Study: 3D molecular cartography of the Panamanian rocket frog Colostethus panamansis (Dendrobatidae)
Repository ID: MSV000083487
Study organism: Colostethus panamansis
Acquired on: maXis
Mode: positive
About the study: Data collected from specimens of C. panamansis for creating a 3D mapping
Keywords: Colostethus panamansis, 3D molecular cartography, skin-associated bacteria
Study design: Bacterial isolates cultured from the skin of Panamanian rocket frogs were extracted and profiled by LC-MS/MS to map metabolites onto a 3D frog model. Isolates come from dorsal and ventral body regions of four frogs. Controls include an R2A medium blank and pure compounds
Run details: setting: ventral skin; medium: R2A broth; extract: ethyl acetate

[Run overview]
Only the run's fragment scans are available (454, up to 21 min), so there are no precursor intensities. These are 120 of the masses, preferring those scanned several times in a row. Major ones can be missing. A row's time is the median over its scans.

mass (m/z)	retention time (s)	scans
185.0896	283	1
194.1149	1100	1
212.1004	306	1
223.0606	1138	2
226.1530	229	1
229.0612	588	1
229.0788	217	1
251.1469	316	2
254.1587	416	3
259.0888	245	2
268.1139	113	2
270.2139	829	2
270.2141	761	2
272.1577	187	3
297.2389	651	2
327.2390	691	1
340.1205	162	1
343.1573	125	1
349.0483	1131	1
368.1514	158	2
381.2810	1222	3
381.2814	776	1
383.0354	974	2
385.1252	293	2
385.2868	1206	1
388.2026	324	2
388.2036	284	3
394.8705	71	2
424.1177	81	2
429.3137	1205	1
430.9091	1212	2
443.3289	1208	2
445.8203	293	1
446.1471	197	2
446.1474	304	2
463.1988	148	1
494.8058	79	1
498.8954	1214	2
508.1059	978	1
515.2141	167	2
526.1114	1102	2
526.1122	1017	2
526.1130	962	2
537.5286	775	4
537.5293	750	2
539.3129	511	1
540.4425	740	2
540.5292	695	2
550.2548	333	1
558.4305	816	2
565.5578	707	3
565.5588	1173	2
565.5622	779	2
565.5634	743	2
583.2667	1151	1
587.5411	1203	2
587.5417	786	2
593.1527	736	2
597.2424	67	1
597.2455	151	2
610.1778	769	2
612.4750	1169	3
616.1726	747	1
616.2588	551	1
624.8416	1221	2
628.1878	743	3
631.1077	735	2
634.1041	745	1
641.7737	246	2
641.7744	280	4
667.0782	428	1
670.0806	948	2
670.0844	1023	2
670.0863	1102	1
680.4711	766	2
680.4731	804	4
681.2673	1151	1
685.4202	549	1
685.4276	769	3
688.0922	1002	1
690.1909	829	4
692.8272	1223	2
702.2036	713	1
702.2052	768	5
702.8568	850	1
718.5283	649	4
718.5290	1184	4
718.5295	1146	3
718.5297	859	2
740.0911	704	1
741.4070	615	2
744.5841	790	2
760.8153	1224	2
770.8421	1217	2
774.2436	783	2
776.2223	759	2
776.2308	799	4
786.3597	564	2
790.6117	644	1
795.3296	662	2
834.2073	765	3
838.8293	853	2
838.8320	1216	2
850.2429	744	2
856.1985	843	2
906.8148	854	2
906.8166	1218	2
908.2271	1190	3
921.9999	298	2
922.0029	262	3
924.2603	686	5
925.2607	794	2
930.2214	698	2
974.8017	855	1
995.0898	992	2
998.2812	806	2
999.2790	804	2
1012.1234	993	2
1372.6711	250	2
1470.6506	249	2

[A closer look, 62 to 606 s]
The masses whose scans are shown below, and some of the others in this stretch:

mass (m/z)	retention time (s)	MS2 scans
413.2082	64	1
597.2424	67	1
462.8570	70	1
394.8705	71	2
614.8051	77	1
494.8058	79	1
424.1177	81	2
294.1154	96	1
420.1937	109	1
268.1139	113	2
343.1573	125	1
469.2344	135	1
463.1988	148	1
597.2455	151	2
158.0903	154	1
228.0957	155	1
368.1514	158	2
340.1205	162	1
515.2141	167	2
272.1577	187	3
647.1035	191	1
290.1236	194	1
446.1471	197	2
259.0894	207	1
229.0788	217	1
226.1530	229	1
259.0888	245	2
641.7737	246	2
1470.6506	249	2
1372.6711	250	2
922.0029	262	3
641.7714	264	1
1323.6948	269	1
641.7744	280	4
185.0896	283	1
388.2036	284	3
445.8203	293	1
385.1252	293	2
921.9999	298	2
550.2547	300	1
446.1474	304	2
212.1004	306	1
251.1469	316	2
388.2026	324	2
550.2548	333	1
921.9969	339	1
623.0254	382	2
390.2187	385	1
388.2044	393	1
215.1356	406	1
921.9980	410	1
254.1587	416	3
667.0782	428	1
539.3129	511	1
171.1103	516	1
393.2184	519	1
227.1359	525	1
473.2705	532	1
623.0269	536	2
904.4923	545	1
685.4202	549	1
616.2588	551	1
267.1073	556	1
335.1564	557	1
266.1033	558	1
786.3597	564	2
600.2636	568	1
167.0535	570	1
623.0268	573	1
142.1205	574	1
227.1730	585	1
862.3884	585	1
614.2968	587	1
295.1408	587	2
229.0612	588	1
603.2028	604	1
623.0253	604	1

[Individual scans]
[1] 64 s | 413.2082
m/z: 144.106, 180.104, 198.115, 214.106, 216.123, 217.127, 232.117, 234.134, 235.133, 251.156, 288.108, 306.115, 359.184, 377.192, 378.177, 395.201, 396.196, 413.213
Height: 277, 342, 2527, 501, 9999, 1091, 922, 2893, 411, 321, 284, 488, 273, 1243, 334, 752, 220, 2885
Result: Likely formula C16H32N2O10 ([M+H]+, ion C16H33N2O10+). Likely class: Organooxygen compounds.
Fragment ions:
214.106 C10H16NO4+
216.123 C10H18NO4+
232.117 C10H18NO5+
234.134 C10H20NO5+
235.133 C14H19O3+
377.192 C16H29N2O8+
395.201 C16H31N2O9+
413.213 C16H33N2O10+ precursor
Structure candidates for C16H32N2O10 [M+H]+, most likely first:
O=C(CNCCCCNCC(=O)C(O)C(O)C(O)CO)C(O)C(O)C(O)CO (in silico), p=0.06
OC1COC(O)(CNCCCCNCC2(O)OCC(O)C(O)C2O)C(O)C1O (in silico), p=0.05
none of these, p=0.89

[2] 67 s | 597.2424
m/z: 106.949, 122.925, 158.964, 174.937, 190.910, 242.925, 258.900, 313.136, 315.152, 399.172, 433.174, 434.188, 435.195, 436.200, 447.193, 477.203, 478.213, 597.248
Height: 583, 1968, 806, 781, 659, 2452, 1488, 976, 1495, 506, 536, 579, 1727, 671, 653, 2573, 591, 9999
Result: No formula scored well. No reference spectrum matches.

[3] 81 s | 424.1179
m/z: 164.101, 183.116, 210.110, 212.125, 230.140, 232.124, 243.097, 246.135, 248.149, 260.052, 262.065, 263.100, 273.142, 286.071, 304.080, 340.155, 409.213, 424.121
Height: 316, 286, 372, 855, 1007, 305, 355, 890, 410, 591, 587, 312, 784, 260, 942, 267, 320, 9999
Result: Precursor loses C6H10O5 to 262.065. Tentative formulas, best first: C18H22N3O7S+ 0.20. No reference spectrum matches.

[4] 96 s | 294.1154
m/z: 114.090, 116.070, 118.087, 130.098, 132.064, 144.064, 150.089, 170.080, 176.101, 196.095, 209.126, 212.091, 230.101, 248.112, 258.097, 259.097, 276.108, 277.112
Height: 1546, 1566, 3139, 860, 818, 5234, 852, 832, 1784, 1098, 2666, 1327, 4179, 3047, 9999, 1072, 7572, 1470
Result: Precursor loses CH2O2 + H2O to 230.101. By mass alone: 132.064 C5H10NO3+, 118.087 C5H12NO2+, 116.070 C5H10NO2+. Tentative formulas, best first: C15H20NO3S+ 0.43. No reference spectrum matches.

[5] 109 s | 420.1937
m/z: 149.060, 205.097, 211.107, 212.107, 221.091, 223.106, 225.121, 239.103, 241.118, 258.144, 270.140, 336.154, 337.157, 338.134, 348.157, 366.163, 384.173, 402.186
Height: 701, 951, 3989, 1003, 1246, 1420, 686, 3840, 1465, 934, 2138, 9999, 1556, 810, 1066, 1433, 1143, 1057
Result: Precursor loses H2O to 402.186, 2 H2O to 384.173, 3 H2O to 366.163. Tentative formulas, best first: C21H30N3O4S+ 0.18. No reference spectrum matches.

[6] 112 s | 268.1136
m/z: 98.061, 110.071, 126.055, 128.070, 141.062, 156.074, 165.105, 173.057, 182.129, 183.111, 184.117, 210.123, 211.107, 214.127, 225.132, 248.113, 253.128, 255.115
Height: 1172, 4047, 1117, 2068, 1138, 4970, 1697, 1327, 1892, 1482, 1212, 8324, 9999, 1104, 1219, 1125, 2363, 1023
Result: No formula scored well. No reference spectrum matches.

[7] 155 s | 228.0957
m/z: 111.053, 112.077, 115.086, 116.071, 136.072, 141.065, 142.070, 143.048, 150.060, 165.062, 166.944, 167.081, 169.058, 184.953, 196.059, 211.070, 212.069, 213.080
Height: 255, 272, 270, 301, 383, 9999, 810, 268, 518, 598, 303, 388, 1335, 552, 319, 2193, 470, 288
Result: Tentative composition C9H14N3O4+. This scan alone may not settle the call.
Fragment ions:
141.065 C6H9N2O2+
211.070 C9H11N2O4+

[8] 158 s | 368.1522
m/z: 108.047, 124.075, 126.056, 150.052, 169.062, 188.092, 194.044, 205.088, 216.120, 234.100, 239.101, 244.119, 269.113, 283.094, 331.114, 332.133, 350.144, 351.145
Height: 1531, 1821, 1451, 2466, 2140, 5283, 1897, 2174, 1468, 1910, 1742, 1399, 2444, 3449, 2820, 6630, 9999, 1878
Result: Precursor loses H2O to 350.144, 2 H2O to 332.133. No formula scored well. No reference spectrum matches.

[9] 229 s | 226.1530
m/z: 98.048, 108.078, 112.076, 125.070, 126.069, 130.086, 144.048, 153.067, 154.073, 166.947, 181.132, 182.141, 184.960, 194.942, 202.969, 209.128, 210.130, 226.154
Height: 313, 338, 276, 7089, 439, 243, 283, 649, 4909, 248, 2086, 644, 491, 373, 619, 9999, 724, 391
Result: Likely formula C11H19N3O2 ([M+H]+, ion C11H20N3O2+). Likely class: Carboxylic acids and derivatives.
Fragment ions:
125.070 C6H9N2O+
153.067 C7H9N2O2+
181.132 C10H17N2O+
209.128 C11H17N2O2+
226.154 C11H20N3O2+ precursor
Structure candidates for C11H19N3O2 [M+H]+, most likely first:
NCCCCC1NC(=O)C2CCCN2C1=O, p=0.39
none of these, p=0.61

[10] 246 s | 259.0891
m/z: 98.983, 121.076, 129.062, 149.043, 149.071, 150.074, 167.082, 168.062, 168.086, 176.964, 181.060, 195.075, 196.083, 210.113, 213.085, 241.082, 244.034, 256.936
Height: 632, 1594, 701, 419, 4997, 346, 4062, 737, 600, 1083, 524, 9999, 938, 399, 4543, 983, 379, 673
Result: Likely formula C10H14N2O6 ([M+H]+, ion C10H15N2O6+).
Fragment ions:
121.076 C7H9N2+
149.043 C5H9O5+
149.071 C8H9N2O+
167.082 C8H11N2O2+
181.060 C8H9N2O3+
195.075 C9H11N2O3+
213.085 C9H13N2O4+
241.082 C10H13N2O5+

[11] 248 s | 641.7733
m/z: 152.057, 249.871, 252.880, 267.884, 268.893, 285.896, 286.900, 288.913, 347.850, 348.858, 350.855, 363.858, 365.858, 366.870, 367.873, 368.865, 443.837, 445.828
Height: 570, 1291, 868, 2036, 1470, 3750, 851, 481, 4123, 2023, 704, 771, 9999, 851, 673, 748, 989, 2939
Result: Likely inorganic or metal-containing ion.

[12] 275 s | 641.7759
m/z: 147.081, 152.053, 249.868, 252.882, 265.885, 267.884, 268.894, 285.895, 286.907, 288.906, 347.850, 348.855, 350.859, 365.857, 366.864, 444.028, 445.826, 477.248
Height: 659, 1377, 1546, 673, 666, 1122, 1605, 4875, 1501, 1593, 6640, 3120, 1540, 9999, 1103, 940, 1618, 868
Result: Likely inorganic or metal-containing ion. This scan alone may not settle the call.

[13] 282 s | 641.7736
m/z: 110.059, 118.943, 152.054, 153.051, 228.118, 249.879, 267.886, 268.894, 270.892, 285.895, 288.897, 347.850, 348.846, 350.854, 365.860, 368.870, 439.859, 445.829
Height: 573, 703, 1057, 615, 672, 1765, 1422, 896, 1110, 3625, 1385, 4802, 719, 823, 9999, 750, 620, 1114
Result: Likely inorganic or metal-containing ion. This scan alone may not settle the call.

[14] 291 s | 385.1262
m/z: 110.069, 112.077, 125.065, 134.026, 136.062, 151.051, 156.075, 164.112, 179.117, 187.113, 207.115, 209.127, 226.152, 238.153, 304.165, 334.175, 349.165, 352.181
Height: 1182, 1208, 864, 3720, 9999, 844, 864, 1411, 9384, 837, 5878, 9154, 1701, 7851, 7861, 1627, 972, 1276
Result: [M+H]+ of C14H20N6O5S, probably S-adenosylhomocysteine, Nc1ncnc2c1ncn2C1OC(CSCCC(N)C(=O)O)C(O)C1O.
Fragment ions:
112.077 C6H10NO+
136.062 C5H6N5+ protonated adenine
151.051 C7H7N2O2+
179.117 C10H15N2O+
238.153 C12H20N3O2+
Structure candidates for C14H20N6O5S [M+H]+, most likely first:
S-adenosylhomocysteine, Nc1ncnc2c1ncn2C1OC(CSCCC(N)C(=O)O)C(O)C1O, p=0.70
none of these, p=0.30

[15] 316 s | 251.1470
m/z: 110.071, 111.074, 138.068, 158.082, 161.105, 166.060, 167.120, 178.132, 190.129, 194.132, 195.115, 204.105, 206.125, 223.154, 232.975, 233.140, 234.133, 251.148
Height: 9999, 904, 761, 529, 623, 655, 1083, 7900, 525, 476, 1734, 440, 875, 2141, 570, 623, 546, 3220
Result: Composition C12H19N4O2+; not identified further. Likely class: Carboxylic acids and derivatives.
Fragment ions:
110.071 C5H8N3+
161.105 C5H13N4O2+
166.060 C7H8N3O2+
167.120 C9H15N2O+
178.132 C10H16N3+
223.154 C11H19N4O+
233.140 C12H17N4O+
251.148 C12H19N4O2+ precursor
Structure candidates, most likely first:
Cyclo(histidyl-leucyl), CC(C)CC1NC(=O)C(Cc2cnc[nH]2)NC1=O as [M+H]+, p=0.05
Histidinyl-Isoleucine, CCC(C)C(NC(=O)C(N)Cc1c[nH]cn1)C(=O)O as [M+H-H2O]+, p=0.03
Histidinyl-Leucine, CC(C)CC(NC(=O)C(N)Cc1c[nH]cn1)C(=O)O as [M+H-H2O]+, p=0.03
none of these, p=0.89

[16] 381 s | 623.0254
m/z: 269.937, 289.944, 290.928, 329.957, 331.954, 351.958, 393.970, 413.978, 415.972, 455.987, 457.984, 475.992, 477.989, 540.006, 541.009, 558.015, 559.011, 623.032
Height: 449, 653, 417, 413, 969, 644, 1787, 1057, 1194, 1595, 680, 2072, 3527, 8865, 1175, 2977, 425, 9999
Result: Likely inorganic or metal-containing ion.

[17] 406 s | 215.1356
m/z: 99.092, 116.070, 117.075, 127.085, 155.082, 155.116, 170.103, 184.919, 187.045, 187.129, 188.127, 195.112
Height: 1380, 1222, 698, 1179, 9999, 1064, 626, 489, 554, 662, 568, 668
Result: Precursor loses C2H4O2 to 155.116. By mass alone: 116.070 C5H10NO2+. No formula scored well. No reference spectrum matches.

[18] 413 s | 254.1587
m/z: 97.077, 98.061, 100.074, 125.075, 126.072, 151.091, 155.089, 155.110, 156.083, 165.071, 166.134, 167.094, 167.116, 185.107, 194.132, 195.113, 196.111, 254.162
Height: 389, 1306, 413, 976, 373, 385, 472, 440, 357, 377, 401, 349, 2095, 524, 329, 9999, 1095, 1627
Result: Tentatively Verpacamide A, NC(N)=NCCCC1NC(=O)C2CCCN2C1=O or a related isomer (C11H19N5O2, [M+H]+). Likely class: Carboxylic acids and derivatives.
Fragment ions:
98.061 C5H8NO+
166.134 C9H16N3+
195.113 C10H15N2O2+
254.162 C11H20N5O2+ precursor
Structure candidates for C11H19N5O2 [M+H]+, most likely first:
Verpacamide A, NC(N)=NCCCC1NC(=O)C2CCCN2C1=O, p=0.44
none of these, p=0.56

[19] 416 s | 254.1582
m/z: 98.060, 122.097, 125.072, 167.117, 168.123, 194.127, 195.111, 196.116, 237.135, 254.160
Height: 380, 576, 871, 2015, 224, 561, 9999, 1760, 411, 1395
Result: Likely formula C11H19N5O2 ([M+H]+, ion C11H20N5O2+). This scan alone may not settle the call.
Fragment ions:
122.097 C8H12N+
125.072 C6H9N2O+
167.117 C9H15N2O+
194.127 C10H16N3O+
237.135 C11H17N4O2+
254.160 C11H20N5O2+ precursor
Structure candidates for C11H19N5O2 [M+H]+, most likely first:
Verpacamide A, NC(N)=NCCCC1NC(=O)C2CCCN2C1=O, p=0.49
none of these, p=0.51

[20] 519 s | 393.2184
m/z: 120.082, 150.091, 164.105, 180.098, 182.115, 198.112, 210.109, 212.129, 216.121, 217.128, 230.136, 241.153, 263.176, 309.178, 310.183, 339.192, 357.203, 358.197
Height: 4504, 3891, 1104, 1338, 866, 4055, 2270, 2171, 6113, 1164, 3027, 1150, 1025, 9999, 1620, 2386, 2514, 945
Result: Likely formula C17H32N2O8 ([M+H]+, ion C17H33N2O8+). Likely class: Carboxylic acids and derivatives.
Fragment ions:
120.082 C8H10N+
150.091 C9H12NO+
198.112 C10H16NO3+
212.129 C11H18NO3+
216.121 C10H18NO4+
241.153 C12H21N2O3+
263.176 C15H23N2O2+
339.192 C17H27N2O5+
357.203 C17H29N2O6+

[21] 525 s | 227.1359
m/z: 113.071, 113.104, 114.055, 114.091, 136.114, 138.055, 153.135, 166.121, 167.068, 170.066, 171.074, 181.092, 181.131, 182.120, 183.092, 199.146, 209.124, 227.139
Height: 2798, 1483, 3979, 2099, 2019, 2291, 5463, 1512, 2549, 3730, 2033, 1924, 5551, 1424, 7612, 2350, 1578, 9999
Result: Precursor loses CH2O2 to 181.131, C2H6O to 181.092, C4H8 to 171.074, C2H2O3 to 153.135. No formula scored well. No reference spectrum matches.

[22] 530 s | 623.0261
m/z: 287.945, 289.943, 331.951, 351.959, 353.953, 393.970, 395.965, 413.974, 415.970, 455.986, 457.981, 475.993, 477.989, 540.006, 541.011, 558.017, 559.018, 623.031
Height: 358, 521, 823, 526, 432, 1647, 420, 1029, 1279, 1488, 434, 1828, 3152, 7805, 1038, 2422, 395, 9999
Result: Likely inorganic or metal-containing ion.

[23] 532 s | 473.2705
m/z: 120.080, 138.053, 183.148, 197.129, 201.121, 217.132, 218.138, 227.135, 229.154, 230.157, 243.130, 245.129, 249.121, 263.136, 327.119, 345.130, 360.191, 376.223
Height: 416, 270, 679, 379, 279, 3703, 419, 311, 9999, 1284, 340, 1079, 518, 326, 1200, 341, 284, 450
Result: Tentative composition C25H37N4O5+. This scan alone may not settle the call.
Fragment ions:
120.080 C8H10N+
183.148 C10H19N2O+
217.132 C13H17N2O+
229.154 C11H21N2O3+
245.129 C14H17N2O2+
327.119 C19H19O5+
376.223 C20H30N3O4+
Structure candidates for C25H36N4O5 [M+H]+, most likely first:
CCC(C)C(NC(=O)C1CCCN1C(=O)C(Cc1ccccc1)NC(=O)C1CCCN1)C(=O)O (in silico), p=0.12
none of these, p=0.88

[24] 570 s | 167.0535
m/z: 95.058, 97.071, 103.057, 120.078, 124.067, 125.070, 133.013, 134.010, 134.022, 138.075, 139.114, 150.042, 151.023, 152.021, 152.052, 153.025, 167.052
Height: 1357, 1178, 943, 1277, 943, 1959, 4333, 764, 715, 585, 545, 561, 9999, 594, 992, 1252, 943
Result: Tentative composition C5H11O6+. This scan alone may not settle the call.
Fragment ions:
133.013 C4H5O5+
151.023 C4H7O6+

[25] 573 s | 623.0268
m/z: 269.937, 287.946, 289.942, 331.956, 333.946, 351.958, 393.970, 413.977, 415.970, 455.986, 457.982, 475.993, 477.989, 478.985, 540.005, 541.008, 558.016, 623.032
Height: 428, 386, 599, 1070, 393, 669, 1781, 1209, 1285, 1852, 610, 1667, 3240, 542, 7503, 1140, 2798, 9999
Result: Likely inorganic or metal-containing ion.

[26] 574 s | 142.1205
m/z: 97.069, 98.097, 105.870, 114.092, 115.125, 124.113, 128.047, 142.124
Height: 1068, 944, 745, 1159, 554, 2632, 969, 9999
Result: By mass alone: 98.097 C6H12N+. No formula scored well. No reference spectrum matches.

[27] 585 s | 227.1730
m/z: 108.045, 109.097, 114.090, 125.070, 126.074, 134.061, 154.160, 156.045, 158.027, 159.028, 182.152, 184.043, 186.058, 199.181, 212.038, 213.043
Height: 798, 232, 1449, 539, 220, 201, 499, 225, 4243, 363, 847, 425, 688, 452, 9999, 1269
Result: Tentative composition C12H23N2O2+. This scan alone may not settle the call. Much of the strong signal is not assigned to this ion.

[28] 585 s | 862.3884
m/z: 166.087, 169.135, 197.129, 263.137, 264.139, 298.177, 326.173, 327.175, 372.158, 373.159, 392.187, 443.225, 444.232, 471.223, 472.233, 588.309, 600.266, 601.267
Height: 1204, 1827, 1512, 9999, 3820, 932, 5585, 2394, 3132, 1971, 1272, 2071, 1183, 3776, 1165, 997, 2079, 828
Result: Likely formula C43H55N7O12 ([M+H]+, ion C43H56N7O12+).
Fragment ions:
166.087 C9H12NO2+
169.135 C9H17N2O+
197.129 C10H17N2O2+

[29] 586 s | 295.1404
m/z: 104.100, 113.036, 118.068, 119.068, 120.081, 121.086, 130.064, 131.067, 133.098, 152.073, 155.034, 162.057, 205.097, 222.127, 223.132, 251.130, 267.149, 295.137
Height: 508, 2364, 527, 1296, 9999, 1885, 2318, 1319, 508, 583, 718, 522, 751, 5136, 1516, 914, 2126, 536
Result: By mass alone: 119.068 C5H11O3+. Tentative formulas, best first: C13H19N4O4+ 0.13. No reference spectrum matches.

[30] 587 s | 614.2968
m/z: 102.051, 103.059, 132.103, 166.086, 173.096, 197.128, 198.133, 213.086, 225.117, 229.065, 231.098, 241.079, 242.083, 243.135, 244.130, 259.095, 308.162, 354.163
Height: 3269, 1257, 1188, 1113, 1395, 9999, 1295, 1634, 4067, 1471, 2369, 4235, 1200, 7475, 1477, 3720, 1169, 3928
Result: Tentative composition C27H44N5O11+. This scan alone may not settle the call.
Fragment ions:
132.103 C6H14NO2+
166.086 C9H12NO2+
173.096 C12H13O+
197.128 C10H17N2O2+
213.086 C9H13N2O4+
225.117 C6H17N4O5+
231.098 C9H15N2O5+
244.130 C10H18N3O4+

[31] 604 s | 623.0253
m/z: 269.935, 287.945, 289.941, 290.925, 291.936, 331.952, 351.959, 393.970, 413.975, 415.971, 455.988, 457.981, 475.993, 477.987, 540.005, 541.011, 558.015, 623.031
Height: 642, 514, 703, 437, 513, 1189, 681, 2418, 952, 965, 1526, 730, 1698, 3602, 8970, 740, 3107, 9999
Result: Likely inorganic or metal-containing ion.

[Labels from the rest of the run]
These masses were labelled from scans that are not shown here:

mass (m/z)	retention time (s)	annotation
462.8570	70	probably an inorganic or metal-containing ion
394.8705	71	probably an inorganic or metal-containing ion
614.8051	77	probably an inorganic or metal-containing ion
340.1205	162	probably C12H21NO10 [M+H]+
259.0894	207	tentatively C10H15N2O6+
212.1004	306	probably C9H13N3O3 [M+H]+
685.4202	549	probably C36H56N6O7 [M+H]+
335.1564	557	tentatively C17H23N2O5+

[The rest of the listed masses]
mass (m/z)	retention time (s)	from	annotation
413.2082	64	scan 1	probably C16H32N2O10 [M+H]+
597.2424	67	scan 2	not assigned
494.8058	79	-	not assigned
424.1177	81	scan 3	not assigned
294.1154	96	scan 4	not assigned
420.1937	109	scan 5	not assigned
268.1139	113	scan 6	not assigned
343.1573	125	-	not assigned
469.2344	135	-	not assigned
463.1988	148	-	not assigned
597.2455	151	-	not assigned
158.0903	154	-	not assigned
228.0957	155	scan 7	tentatively C9H14N3O4+
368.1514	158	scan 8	not assigned
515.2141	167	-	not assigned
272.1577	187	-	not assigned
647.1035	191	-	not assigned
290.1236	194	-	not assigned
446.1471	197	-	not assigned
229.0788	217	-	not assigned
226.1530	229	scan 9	probably C11H19N3O2 [M+H]+
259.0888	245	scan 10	probably C10H14N2O6 [M+H]+
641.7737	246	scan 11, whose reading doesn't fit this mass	not assigned
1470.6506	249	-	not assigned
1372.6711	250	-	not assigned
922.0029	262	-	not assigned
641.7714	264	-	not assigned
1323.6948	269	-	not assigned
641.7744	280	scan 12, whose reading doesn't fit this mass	not assigned
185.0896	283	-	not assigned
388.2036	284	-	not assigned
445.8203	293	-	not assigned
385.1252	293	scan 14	likely S-adenosylhomocysteine, C14H20N6O5S [M+H]+
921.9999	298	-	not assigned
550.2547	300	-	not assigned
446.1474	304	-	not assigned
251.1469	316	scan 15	C12H19N4O2+
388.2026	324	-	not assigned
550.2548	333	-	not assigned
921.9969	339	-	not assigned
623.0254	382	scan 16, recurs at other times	probably an inorganic or metal-containing ion (perhaps background, or a peak's tail)
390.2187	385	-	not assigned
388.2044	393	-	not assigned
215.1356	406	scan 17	not assigned
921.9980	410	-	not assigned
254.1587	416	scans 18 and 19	tentatively Verpacamide A or an isomer, C11H19N5O2 [M+H]+
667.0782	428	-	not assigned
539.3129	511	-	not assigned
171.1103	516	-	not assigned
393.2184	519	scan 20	probably C17H32N2O8 [M+H]+
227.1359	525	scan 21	not assigned
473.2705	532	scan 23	tentatively C25H37N4O5+
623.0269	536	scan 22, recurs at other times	probably an inorganic or metal-containing ion (perhaps background, or a peak's tail)
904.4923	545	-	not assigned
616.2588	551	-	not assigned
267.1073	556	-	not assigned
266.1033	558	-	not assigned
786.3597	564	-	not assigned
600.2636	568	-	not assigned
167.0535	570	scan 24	tentatively C5H11O6+
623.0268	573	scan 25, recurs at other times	probably an inorganic or metal-containing ion (perhaps background, or a peak's tail)
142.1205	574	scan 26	not assigned
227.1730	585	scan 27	tentatively C12H23N2O2+ (the spectrum may be mixed)
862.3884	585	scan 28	probably C43H55N7O12 [M+H]+
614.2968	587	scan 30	tentatively C27H44N5O11+
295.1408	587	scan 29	not assigned
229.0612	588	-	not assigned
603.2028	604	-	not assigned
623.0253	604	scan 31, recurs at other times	probably an inorganic or metal-containing ion (perhaps background, or a peak's tail)